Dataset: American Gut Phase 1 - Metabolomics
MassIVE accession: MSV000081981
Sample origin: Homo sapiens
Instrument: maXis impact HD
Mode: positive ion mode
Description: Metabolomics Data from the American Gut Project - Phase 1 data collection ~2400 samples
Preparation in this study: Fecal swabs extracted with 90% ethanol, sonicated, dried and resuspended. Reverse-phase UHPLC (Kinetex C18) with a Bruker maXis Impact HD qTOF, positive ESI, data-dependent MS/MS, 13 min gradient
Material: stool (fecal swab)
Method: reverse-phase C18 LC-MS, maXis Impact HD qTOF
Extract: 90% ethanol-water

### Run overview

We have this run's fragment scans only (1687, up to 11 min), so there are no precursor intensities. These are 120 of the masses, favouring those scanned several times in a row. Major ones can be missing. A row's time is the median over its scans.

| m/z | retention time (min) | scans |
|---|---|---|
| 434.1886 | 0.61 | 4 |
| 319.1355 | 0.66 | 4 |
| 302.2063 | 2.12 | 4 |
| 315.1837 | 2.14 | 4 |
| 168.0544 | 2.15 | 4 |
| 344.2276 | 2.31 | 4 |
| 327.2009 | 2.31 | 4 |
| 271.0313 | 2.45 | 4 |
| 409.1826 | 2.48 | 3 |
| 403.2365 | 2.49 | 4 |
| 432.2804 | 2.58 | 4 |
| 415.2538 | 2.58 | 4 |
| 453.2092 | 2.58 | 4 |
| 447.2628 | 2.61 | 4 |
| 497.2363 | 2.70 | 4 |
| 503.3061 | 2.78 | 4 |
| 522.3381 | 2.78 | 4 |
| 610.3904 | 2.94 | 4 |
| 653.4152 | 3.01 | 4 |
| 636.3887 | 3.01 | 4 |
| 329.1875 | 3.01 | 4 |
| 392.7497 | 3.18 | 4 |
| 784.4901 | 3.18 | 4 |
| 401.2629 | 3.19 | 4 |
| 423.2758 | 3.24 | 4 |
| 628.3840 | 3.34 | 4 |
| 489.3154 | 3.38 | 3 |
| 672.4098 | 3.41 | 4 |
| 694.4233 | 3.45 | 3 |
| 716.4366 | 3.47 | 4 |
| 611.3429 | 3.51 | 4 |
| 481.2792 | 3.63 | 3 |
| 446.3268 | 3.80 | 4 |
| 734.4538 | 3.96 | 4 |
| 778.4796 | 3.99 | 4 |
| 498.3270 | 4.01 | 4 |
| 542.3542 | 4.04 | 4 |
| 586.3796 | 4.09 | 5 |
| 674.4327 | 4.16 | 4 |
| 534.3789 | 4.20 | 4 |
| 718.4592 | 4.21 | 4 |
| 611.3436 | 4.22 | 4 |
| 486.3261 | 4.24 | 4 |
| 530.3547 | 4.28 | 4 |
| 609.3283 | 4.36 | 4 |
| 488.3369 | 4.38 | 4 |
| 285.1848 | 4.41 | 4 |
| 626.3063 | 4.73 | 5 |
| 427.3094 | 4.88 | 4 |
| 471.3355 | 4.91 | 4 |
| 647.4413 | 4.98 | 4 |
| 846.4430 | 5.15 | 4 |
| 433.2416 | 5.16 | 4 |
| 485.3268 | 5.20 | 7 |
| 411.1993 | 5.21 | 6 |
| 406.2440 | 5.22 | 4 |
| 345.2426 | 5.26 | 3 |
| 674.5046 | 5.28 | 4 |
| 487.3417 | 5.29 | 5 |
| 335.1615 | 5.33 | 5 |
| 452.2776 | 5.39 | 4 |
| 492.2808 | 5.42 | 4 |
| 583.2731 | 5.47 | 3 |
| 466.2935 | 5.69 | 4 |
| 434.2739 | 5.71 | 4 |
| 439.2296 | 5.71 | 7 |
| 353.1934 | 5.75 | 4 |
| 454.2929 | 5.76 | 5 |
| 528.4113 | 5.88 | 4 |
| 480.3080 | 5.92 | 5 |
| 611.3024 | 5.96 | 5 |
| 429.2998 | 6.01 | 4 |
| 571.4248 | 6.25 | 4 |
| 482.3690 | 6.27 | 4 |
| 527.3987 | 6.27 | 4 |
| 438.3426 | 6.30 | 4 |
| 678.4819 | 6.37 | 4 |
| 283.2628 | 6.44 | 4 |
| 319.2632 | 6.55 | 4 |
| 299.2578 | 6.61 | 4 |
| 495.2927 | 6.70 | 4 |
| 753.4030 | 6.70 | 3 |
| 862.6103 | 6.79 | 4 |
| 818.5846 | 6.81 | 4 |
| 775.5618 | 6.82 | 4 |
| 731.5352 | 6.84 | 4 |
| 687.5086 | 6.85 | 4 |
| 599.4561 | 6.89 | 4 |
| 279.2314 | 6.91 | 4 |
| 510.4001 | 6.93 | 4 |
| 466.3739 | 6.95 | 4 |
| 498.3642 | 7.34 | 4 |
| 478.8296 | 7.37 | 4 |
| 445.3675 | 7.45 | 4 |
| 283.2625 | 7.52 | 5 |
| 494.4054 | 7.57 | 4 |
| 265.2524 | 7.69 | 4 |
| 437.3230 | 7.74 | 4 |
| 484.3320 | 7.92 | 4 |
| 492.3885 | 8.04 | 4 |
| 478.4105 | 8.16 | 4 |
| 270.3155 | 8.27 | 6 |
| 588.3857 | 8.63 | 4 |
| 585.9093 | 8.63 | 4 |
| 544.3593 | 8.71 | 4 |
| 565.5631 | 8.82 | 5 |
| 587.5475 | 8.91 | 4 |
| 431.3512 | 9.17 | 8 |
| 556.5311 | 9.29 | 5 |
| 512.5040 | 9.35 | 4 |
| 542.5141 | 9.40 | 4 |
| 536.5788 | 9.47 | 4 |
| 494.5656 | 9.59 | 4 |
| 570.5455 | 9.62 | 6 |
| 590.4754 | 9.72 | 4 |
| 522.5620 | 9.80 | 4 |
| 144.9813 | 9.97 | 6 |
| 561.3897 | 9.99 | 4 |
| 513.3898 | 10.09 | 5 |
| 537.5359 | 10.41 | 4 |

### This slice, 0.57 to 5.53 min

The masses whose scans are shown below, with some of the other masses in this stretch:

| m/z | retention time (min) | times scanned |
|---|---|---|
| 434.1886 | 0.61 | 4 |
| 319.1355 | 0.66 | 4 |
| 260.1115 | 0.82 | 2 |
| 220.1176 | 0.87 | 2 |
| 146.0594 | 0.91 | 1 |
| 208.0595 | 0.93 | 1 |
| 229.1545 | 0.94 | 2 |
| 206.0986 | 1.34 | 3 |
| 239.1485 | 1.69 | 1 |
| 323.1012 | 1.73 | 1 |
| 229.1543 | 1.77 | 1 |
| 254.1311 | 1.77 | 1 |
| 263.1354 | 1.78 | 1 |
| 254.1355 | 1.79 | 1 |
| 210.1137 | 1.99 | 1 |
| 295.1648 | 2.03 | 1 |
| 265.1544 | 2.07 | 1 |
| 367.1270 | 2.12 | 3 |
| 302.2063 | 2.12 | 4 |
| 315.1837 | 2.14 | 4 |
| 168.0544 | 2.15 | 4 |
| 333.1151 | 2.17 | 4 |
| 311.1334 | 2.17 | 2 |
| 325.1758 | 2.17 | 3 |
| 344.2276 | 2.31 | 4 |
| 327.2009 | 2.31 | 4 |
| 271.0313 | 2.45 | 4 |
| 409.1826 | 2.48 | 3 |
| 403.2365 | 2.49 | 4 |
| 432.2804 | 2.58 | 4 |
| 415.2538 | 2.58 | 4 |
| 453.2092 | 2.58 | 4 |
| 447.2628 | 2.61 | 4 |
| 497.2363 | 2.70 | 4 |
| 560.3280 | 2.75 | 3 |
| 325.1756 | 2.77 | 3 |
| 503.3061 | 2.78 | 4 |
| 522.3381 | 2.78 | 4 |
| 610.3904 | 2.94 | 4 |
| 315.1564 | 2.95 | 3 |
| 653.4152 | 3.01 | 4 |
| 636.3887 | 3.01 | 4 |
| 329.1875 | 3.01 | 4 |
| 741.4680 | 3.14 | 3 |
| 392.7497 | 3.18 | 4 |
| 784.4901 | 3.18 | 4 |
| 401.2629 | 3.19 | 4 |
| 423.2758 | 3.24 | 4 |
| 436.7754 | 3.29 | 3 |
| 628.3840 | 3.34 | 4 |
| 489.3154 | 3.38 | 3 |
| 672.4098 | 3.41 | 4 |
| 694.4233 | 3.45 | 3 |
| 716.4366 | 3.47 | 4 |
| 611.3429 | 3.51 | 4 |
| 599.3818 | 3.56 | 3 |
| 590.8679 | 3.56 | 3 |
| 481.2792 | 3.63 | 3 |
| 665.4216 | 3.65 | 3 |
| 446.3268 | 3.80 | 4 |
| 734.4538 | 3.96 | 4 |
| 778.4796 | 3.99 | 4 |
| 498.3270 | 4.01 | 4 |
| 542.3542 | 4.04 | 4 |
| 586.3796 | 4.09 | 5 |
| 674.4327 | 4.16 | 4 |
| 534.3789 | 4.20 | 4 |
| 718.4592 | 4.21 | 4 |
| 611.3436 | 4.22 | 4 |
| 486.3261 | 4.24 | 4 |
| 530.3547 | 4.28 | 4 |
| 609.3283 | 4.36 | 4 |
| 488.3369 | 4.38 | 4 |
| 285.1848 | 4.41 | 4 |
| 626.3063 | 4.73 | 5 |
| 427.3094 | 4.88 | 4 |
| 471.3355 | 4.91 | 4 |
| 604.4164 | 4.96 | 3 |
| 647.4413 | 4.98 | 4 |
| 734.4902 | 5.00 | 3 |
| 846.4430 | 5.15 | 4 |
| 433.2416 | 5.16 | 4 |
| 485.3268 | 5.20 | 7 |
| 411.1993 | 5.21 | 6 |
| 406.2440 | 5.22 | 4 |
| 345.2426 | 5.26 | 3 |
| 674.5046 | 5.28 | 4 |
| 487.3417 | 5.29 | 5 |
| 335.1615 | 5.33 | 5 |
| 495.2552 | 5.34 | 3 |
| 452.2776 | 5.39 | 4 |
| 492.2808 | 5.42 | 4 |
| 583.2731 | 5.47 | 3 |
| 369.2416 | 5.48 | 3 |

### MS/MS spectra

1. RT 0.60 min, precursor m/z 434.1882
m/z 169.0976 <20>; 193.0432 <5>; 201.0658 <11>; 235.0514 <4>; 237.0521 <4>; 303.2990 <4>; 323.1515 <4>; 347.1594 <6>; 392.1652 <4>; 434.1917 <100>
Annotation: Unassigned.

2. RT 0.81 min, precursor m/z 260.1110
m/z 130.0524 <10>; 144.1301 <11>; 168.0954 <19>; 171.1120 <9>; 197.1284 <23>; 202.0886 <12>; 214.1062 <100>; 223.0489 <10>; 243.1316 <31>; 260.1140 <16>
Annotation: Neutral losses: CH2O2 to 214.1062.

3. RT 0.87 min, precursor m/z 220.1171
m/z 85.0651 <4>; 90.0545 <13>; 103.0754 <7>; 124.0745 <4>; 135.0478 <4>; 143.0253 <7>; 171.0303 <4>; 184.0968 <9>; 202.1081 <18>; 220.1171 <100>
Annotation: Likely formula C9H17NO5 ([M+H]+, ion C9H18NO5+). Confidence 0.89.
Assigned peaks: 220.1171: C9H18NO5+ (precursor); 202.1081: C9H16NO4+ (loss of H2O); 184.0968: C9H14NO3+ (loss of 2 H2O); 124.0745: C7H10NO+; 103.0754: C5H11O2+; 90.0545: C3H8NO2+; 85.0651: C5H9O+
Ranked candidates for C9H17NO5 [M+H]+: 0.43 pantothenic acid, CC(C)(CO)C(O)C(=O)NCCC(=O)O; 0.57 other

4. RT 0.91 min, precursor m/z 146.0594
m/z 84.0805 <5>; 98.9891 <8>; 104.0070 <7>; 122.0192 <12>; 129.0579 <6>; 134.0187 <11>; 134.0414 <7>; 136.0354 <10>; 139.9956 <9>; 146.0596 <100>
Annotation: Best ion formula, uncertain: C9H8NO+. A better scan would help confirm this.

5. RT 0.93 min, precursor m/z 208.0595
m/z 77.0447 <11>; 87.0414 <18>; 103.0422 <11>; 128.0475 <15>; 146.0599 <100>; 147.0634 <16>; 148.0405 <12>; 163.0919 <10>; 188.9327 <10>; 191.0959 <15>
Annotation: Best ion formula, uncertain: C10H10NO4+. Confidence 0.69.
Assigned peaks: 146.0599: C9H8NO+ (loss of CH2O3); 103.0422: C7H5N+•

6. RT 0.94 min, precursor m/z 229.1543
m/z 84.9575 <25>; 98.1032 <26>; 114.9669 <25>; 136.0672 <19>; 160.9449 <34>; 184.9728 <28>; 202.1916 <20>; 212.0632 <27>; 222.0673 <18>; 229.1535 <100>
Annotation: Best ion formula, uncertain: C11H21N2O3+. A better scan would help confirm this. Some main peaks are unassigned, so the spectrum may be mixed.

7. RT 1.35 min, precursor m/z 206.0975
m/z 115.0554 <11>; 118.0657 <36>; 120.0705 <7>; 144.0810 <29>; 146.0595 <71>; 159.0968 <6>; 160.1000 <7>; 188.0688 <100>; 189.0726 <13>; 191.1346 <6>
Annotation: Best ion formula, uncertain: C15H12N+. Possibly formed in the source. Some main peaks are unassigned, so the spectrum may be mixed.

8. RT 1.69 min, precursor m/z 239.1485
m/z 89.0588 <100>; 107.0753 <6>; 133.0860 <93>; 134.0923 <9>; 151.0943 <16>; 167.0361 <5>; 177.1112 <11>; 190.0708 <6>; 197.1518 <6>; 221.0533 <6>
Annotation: Formula candidates: C10H23O6+, score 0.78. The first would be C10H22O6 as [M+H]+. If C10H23O6+: assigned ions: 177.1112 C8H17O4+, 133.0860 C6H13O3+, 89.0588 C4H9O2+.

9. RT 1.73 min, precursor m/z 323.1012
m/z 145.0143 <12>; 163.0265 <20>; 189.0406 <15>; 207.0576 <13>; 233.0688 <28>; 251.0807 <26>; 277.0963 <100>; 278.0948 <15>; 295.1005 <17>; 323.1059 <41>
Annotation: Likely metal adduct ion. Confidence 0.51.

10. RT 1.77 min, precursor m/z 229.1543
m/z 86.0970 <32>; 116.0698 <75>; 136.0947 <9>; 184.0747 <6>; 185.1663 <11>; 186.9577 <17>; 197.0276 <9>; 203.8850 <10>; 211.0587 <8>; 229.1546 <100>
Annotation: Tentatively H-Ile-Pro-OH, CCC(C)C(N)C(=O)N1CCCC1C(=O)O or a related isomer (C11H20N2O3, [M+H]+). Confidence 0.57. Likely class: Carboxylic acids and derivatives.
Assigned peaks: 229.1546: C11H21N2O3+ (precursor); 116.0698: C5H10NO2+; 86.0970: C5H12N+
Ranked candidates for C11H20N2O3 [M+H]+: 0.36 H-Ile-Pro-OH, CCC(C)C(N)C(=O)N1CCCC1C(=O)O; 0.07 Leucylproline, CC(C)CC(N)C(=O)N1CCCC1C(=O)O; 0.57 other

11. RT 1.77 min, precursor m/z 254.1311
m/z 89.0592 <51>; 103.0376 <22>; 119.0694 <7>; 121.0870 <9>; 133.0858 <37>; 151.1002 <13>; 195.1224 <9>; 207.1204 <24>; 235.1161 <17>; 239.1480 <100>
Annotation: No confident match or formula.

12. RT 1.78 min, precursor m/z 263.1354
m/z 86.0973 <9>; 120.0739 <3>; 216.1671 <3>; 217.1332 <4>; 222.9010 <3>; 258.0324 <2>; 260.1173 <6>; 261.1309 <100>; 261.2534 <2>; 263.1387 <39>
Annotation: Best ion formula, uncertain: C12H20N2NaO3+. This ion alone may not settle the call.

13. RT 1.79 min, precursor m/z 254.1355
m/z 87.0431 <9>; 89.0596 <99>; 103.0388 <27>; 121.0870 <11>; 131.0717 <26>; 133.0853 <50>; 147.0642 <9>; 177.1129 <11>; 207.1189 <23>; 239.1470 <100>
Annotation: Best ion formula, uncertain: C11H21NNaO4+. This ion alone may not settle the call. Confidence 0.78.
Assigned peaks: 177.1129: C8H17O4+ (loss of C3H4NNa); 147.0642: C6H11O4+; 133.0853: C6H13O3+; 131.0717: C9H9N+•; 103.0388: C4H7O3+; 89.0596: C4H9O2+; 87.0431: C4H7O2+

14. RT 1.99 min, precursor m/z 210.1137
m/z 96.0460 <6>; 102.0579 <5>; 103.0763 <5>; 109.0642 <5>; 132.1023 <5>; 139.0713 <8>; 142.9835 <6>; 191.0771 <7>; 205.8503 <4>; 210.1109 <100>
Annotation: Best ion formula, uncertain: C11H16NO3+. A better scan would help confirm this.

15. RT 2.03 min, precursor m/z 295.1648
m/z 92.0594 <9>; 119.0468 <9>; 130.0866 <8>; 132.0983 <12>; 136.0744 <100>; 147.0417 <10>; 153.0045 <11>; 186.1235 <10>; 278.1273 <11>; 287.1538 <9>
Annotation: Tentatively H-Tyr-Leu-OH, CC(C)CC(NC(=O)C(N)Cc1ccc(O)cc1)C(=O)O or a related isomer (C15H22N2O4, [M+H]+). Confidence 0.58. Likely class: Carboxylic acids and derivatives.
Assigned peaks: 136.0744: C8H10NO+; 130.0866: C6H12NO2+
Ranked candidates for C15H22N2O4 [M+H]+: 0.21 H-Tyr-Leu-OH, CC(C)CC(NC(=O)C(N)Cc1ccc(O)cc1)C(=O)O; 0.05 H-Tyr-Ile-OH, CCC(C)C(NC(=O)C(N)Cc1ccc(O)cc1)C(=O)O; 0.74 other

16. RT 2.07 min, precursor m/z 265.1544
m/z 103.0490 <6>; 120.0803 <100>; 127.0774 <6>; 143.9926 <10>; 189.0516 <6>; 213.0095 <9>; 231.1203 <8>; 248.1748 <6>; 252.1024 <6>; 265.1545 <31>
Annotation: Likely formula C14H20N2O3 ([M+H]+, ion C14H21N2O3+). Confidence 0.78. Likely class: Carboxylic acids and derivatives.
Assigned peaks: 265.1545: C14H21N2O3+ (precursor); 120.0803: C8H10N+; 103.0490: C3H7N2O2+

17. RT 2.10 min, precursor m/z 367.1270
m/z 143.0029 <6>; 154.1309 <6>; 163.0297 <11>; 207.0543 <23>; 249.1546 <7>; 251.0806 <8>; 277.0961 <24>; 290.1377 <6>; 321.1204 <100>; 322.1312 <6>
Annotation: Likely formula C18H17F3N2O3 ([M+H]+, ion C18H18F3N2O3+). A better scan would help confirm this. Confidence 0.80.
Assigned peaks: 321.1204: C17H16F3N2O+ (loss of CH2O2); 277.0961: C14H14FN2O3+ (loss of C4H4F2)
Ranked candidates for C18H17F3N2O3 [M+H]+: 0.25 Ridogrel, O=C(O)CCCCON=C(c1cccnc1)c1cccc(C(F)(F)F)c1; 0.75 other

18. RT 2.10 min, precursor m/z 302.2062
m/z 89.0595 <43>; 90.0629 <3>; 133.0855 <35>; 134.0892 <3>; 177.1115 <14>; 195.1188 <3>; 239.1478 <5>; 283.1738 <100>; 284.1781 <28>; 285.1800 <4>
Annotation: Reads as magnesium adduct ion (MgC16H31O2Na+). Confidence 0.53.

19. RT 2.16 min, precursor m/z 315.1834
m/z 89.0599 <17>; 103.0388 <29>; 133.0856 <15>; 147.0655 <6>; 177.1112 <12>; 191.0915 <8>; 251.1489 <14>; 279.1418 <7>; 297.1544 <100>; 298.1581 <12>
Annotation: Reads as magnesium adduct ion (MgC15H31O3S+). Confidence 0.50.

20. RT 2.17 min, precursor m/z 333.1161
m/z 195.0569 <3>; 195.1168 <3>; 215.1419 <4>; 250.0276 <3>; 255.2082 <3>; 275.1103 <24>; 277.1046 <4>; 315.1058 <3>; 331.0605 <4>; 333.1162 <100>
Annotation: Best ion formula, uncertain: C12H22NaO9+. A better scan would help confirm this.

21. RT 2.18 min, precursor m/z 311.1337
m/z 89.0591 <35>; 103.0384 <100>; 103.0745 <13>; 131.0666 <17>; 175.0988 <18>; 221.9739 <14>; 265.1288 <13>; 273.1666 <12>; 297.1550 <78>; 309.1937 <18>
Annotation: Neutral losses: CH2O2 to 265.1288. By mass alone: 103.0384 C4H7O3+, 89.0591 C4H9O2+.

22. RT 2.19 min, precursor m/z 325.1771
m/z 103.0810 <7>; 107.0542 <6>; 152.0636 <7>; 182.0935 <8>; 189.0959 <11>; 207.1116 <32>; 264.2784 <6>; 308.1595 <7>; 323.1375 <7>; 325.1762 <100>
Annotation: Best ion formula, uncertain: C16H25N2O5+. A better scan would help confirm this.

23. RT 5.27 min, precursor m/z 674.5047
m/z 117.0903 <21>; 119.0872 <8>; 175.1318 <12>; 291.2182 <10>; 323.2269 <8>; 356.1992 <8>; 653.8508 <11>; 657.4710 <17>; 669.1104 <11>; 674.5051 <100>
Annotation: Best ion formula, uncertain: C33H72NO12+. A better scan would help confirm this.

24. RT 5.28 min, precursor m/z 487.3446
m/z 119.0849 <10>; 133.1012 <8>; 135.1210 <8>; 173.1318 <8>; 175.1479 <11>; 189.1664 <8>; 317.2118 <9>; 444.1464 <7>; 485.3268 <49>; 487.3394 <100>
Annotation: Ion formula C30H47O5+; adduct and structure open. A better scan would help confirm this.

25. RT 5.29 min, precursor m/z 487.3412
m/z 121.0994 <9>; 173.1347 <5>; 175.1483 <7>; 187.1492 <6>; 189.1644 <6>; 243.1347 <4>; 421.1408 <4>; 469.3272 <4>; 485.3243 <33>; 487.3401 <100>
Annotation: Ion formula C30H47O5+; adduct and structure open.

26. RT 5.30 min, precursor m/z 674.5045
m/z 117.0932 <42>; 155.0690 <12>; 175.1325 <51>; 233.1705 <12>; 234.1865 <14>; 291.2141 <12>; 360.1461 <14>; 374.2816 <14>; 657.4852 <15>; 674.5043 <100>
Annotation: Best ion formula, uncertain: C33H72NO12+. A better scan would help confirm this.

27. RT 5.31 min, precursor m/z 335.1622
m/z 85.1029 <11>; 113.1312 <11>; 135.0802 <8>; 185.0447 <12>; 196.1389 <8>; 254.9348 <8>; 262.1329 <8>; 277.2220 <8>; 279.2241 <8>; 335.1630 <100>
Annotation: Best ion formula, uncertain: C20H24NaO3+. This ion alone may not settle the call.

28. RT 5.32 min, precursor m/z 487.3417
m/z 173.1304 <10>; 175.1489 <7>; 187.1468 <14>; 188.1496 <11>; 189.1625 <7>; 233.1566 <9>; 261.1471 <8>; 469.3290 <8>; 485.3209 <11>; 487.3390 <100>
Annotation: Ion formula C30H47O5+; adduct and structure open.

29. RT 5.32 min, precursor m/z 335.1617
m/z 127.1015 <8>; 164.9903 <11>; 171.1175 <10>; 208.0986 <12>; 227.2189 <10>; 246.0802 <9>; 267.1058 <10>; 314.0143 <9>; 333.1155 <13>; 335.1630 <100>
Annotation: Best ion formula, uncertain: C20H24NaO3+. This ion alone may not settle the call.

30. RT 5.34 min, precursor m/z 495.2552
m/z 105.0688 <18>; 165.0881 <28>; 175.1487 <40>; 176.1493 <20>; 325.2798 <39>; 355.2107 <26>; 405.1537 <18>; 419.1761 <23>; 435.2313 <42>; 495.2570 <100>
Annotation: Best ion formula, uncertain: C24H40NaO9+. A better scan would help confirm this.

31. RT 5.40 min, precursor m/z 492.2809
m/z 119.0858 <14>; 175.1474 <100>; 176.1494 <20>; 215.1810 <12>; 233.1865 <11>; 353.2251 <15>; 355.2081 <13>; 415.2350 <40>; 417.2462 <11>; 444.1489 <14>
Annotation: Likely formula C23H38O10 ([M+NH4]+, ion C23H42NO10+). A better scan would help confirm this. Confidence 0.87.
Assigned peaks: 417.2462: C21H37O8+ (loss of C2H5NO2); 175.1474: C13H19+; 119.0858: C9H11+

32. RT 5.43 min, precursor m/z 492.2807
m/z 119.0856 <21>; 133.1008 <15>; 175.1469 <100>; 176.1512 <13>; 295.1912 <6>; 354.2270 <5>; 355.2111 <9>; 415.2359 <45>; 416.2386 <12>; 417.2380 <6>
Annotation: Likely formula C23H38O10 ([M+NH4]+, ion C23H42NO10+). Confidence 0.83. Likely class: Carboxylic acids and derivatives.
Assigned peaks: 355.2111: C19H31O6+; 354.2270: C19H32NO5+; 295.1912: C17H27O4+; 175.1469: C13H19+; 133.1008: C10H13+; 119.0856: C9H11+
Ranked candidates for C23H38O10 [M+NH4]+: 0.09 (4,6,7,9-tetraacetyloxy-5-propyldecan-2-yl) acetate, CCCC(C(CC(C)OC(C)=O)OC(C)=O)C(OC(C)=O)C(CC(C)OC(C)=O)OC(C)=O; 0.05 CCCC(CC(CC(CC(CC(C)OC(C)=O)OC(C)=O)OC(C)=O)OC(C)=O)OC(C)=O (in silico); 0.86 other

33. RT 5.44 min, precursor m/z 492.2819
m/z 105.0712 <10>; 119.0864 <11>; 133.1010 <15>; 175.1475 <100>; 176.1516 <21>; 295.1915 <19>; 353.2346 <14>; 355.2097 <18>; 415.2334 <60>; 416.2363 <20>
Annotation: Likely formula C23H38O10 ([M+NH4]+, ion C23H42NO10+). Confidence 0.84. Likely class: Carboxylic acids and derivatives.
Assigned peaks: 415.2334: C21H35O8+ (loss of C2H7NO2); 355.2097: C19H31O6+; 295.1915: C17H27O4+; 175.1475: C13H19+; 133.1010: C10H13+
Ranked candidates for C23H38O10 [M+NH4]+: 0.09 (4,6,7,9-tetraacetyloxy-5-propyldecan-2-yl) acetate, CCCC(C(CC(C)OC(C)=O)OC(C)=O)C(OC(C)=O)C(CC(C)OC(C)=O)OC(C)=O; 0.05 CCCC(CC(CC(CC(CC(C)OC(C)=O)OC(C)=O)OC(C)=O)OC(C)=O)OC(C)=O (in silico); 0.86 other

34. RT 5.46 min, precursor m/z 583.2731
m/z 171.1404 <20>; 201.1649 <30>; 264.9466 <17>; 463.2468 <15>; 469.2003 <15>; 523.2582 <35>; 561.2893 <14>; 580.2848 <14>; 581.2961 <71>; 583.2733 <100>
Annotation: Best ion formula, uncertain: C27H44NaO12+. A better scan would help confirm this.

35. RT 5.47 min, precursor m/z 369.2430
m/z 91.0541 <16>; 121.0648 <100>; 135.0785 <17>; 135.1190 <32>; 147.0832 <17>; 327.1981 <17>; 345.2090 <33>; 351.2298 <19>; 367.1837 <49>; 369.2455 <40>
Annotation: Ion formula C24H33O3+; adduct and structure open.

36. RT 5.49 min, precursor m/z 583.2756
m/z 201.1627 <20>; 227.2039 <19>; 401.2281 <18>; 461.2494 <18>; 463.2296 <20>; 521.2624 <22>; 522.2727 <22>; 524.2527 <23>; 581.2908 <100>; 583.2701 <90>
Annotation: Best ion formula, uncertain: C27H44NaO12+. A better scan would help confirm this. Some main peaks are unassigned, so the spectrum may be mixed.

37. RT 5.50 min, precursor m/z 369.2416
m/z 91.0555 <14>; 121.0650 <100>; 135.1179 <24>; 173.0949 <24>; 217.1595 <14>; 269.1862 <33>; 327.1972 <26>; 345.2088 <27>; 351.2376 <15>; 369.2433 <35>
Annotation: Best ion formula, uncertain: C24H33O3+.

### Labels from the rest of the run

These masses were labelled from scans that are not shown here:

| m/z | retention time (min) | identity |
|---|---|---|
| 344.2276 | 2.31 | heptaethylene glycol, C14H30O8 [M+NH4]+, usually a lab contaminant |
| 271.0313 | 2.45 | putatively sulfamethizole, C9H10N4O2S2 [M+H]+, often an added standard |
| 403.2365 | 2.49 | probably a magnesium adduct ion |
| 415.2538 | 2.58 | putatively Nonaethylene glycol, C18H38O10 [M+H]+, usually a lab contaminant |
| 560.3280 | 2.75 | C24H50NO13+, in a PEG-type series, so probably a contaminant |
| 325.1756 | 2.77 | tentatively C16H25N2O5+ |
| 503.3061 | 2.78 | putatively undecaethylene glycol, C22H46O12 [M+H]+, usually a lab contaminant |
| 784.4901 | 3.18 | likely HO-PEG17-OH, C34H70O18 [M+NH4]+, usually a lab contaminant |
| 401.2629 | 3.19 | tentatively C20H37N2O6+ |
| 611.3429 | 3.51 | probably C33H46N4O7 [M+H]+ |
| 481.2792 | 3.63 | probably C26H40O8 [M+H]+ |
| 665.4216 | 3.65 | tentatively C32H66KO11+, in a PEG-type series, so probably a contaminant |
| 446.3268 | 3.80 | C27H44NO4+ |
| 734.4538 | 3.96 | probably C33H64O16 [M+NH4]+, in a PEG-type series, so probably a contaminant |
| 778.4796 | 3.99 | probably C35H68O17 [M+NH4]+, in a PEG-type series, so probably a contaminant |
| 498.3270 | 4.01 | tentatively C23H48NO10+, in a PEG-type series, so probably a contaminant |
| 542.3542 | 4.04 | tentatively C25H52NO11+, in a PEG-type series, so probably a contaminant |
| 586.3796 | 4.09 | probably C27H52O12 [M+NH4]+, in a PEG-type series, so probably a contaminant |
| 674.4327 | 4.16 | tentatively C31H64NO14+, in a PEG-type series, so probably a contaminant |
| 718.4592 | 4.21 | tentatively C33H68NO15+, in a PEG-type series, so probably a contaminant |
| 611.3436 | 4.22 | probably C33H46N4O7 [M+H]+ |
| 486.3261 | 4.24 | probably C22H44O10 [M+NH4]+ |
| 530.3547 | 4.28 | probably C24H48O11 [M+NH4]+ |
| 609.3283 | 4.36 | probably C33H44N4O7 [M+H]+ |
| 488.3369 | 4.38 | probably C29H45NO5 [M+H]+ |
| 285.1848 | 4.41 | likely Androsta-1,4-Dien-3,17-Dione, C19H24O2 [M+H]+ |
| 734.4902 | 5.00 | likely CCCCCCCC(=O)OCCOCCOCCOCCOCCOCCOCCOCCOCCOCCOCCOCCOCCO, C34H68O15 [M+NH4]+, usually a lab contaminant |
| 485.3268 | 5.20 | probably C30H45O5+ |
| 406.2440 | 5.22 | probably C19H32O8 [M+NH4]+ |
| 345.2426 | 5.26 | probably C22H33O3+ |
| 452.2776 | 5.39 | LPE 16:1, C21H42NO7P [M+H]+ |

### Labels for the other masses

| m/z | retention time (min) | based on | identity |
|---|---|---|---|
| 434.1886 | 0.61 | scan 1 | unknown |
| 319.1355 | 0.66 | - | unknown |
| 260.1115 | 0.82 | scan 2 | unknown |
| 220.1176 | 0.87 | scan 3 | probably C9H17NO5 [M+H]+ |
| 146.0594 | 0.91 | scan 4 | tentatively C9H8NO+ |
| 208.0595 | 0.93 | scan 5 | tentatively C10H10NO4+ |
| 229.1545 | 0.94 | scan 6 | tentatively C11H21N2O3+ (the spectrum may be mixed) |
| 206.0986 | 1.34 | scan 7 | tentatively C15H12N+ (the spectrum may be mixed) |
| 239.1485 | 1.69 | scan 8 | unknown |
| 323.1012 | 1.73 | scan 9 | probably a metal adduct ion |
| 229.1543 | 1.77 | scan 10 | tentatively H-Ile-Pro-OH or an isomer, C11H20N2O3 [M+H]+ |
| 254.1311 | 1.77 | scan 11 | unknown |
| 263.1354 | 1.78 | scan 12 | tentatively C12H20N2NaO3+ |
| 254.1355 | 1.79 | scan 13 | tentatively C11H21NNaO4+ |
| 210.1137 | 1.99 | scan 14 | tentatively C11H16NO3+ |
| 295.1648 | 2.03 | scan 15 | tentatively H-Tyr-Leu-OH or an isomer, C15H22N2O4 [M+H]+ |
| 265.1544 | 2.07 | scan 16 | probably C14H20N2O3 [M+H]+ |
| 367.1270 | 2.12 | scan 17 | probably C18H17F3N2O3 [M+H]+ |
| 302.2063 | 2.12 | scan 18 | probably a magnesium adduct ion |
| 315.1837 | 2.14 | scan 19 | probably a magnesium adduct ion |
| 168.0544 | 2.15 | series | probably a PEG-type polymer or detergent, in a series with steps of C2H4O |
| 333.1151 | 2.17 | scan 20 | tentatively C12H22NaO9+ |
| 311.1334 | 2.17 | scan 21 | unknown |
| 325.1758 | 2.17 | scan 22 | tentatively C16H25N2O5+ |
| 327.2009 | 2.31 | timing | probably [M+H]+ of the molecule that gives 344.2276 (heptaethylene glycol), usually a lab contaminant |
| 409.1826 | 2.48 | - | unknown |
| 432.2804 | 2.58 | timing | probably [M+NH4]+ of the molecule that gives 415.2538 (putatively Nonaethylene glycol), usually a lab contaminant |
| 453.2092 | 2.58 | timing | probably [M+K]+ of the molecule that gives 415.2538 (putatively Nonaethylene glycol), usually a lab contaminant |
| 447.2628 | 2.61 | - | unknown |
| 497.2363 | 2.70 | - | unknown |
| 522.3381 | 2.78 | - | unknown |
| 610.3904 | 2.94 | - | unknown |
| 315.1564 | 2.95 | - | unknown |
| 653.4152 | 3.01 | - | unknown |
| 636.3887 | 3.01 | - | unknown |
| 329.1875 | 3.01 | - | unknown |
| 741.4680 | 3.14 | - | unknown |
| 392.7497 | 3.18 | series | probably a PEG-type polymer or detergent, in a series with steps of C2H4O |
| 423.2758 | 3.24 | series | probably a PEG-type polymer or detergent, in a series with steps of C2H4O |
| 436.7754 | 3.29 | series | probably a PEG-type polymer or detergent, in a series with steps of C2H4O |
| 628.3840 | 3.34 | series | probably a PEG-type polymer or detergent, in a series with steps of C2H4O |
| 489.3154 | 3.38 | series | probably a PEG-type polymer or detergent, in a series with steps of C2H4O |
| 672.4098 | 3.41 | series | probably a PEG-type polymer or detergent, in a series with steps of C2H4O |
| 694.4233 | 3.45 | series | probably a PEG-type polymer or detergent, in a series with steps of C2H4O |
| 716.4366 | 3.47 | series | probably a PEG-type polymer or detergent, in a series with steps of C2H4O |
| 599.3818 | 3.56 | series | probably a PEG-type polymer or detergent, in a series with steps of C2H4O |
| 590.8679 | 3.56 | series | probably a PEG-type polymer or detergent, in a series with steps of C2H4O |
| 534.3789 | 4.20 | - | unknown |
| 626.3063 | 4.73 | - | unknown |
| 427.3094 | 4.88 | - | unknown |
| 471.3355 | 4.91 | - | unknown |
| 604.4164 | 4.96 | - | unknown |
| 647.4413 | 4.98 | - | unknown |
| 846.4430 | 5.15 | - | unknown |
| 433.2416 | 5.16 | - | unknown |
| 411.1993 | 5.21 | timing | probably [M+Na]+ of the molecule that gives 406.2440 (C19H32O8) |
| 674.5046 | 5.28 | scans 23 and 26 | tentatively C33H72NO12+ |
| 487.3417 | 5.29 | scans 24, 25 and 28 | probably C30H47O5+ |
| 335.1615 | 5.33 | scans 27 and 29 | tentatively C20H24NaO3+ |
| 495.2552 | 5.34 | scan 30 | tentatively C24H40NaO9+ |
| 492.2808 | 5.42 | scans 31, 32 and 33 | probably C23H38O10 [M+NH4]+ |
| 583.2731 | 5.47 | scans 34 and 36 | tentatively C27H44NaO12+ |
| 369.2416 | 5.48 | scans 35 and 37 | probably C24H33O3+ |

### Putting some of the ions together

- At 2.31 min, 2 masses probably come from one molecule, heptaethylene glycol (C14H30O8), usually a lab contaminant: 344.2276 [M+NH4]+ and 327.2009 [M+H]+.
- At 2.58 min, 3 masses probably come from one molecule, putatively Nonaethylene glycol (C18H38O10), usually a lab contaminant: 415.2538 [M+H]+, 432.2804 [M+NH4]+ and 453.2092 [M+K]+.
- At 5.22 min, 2 masses probably come from one molecule, C19H32O8: 406.2440 [M+NH4]+ and 411.1993 [M+Na]+.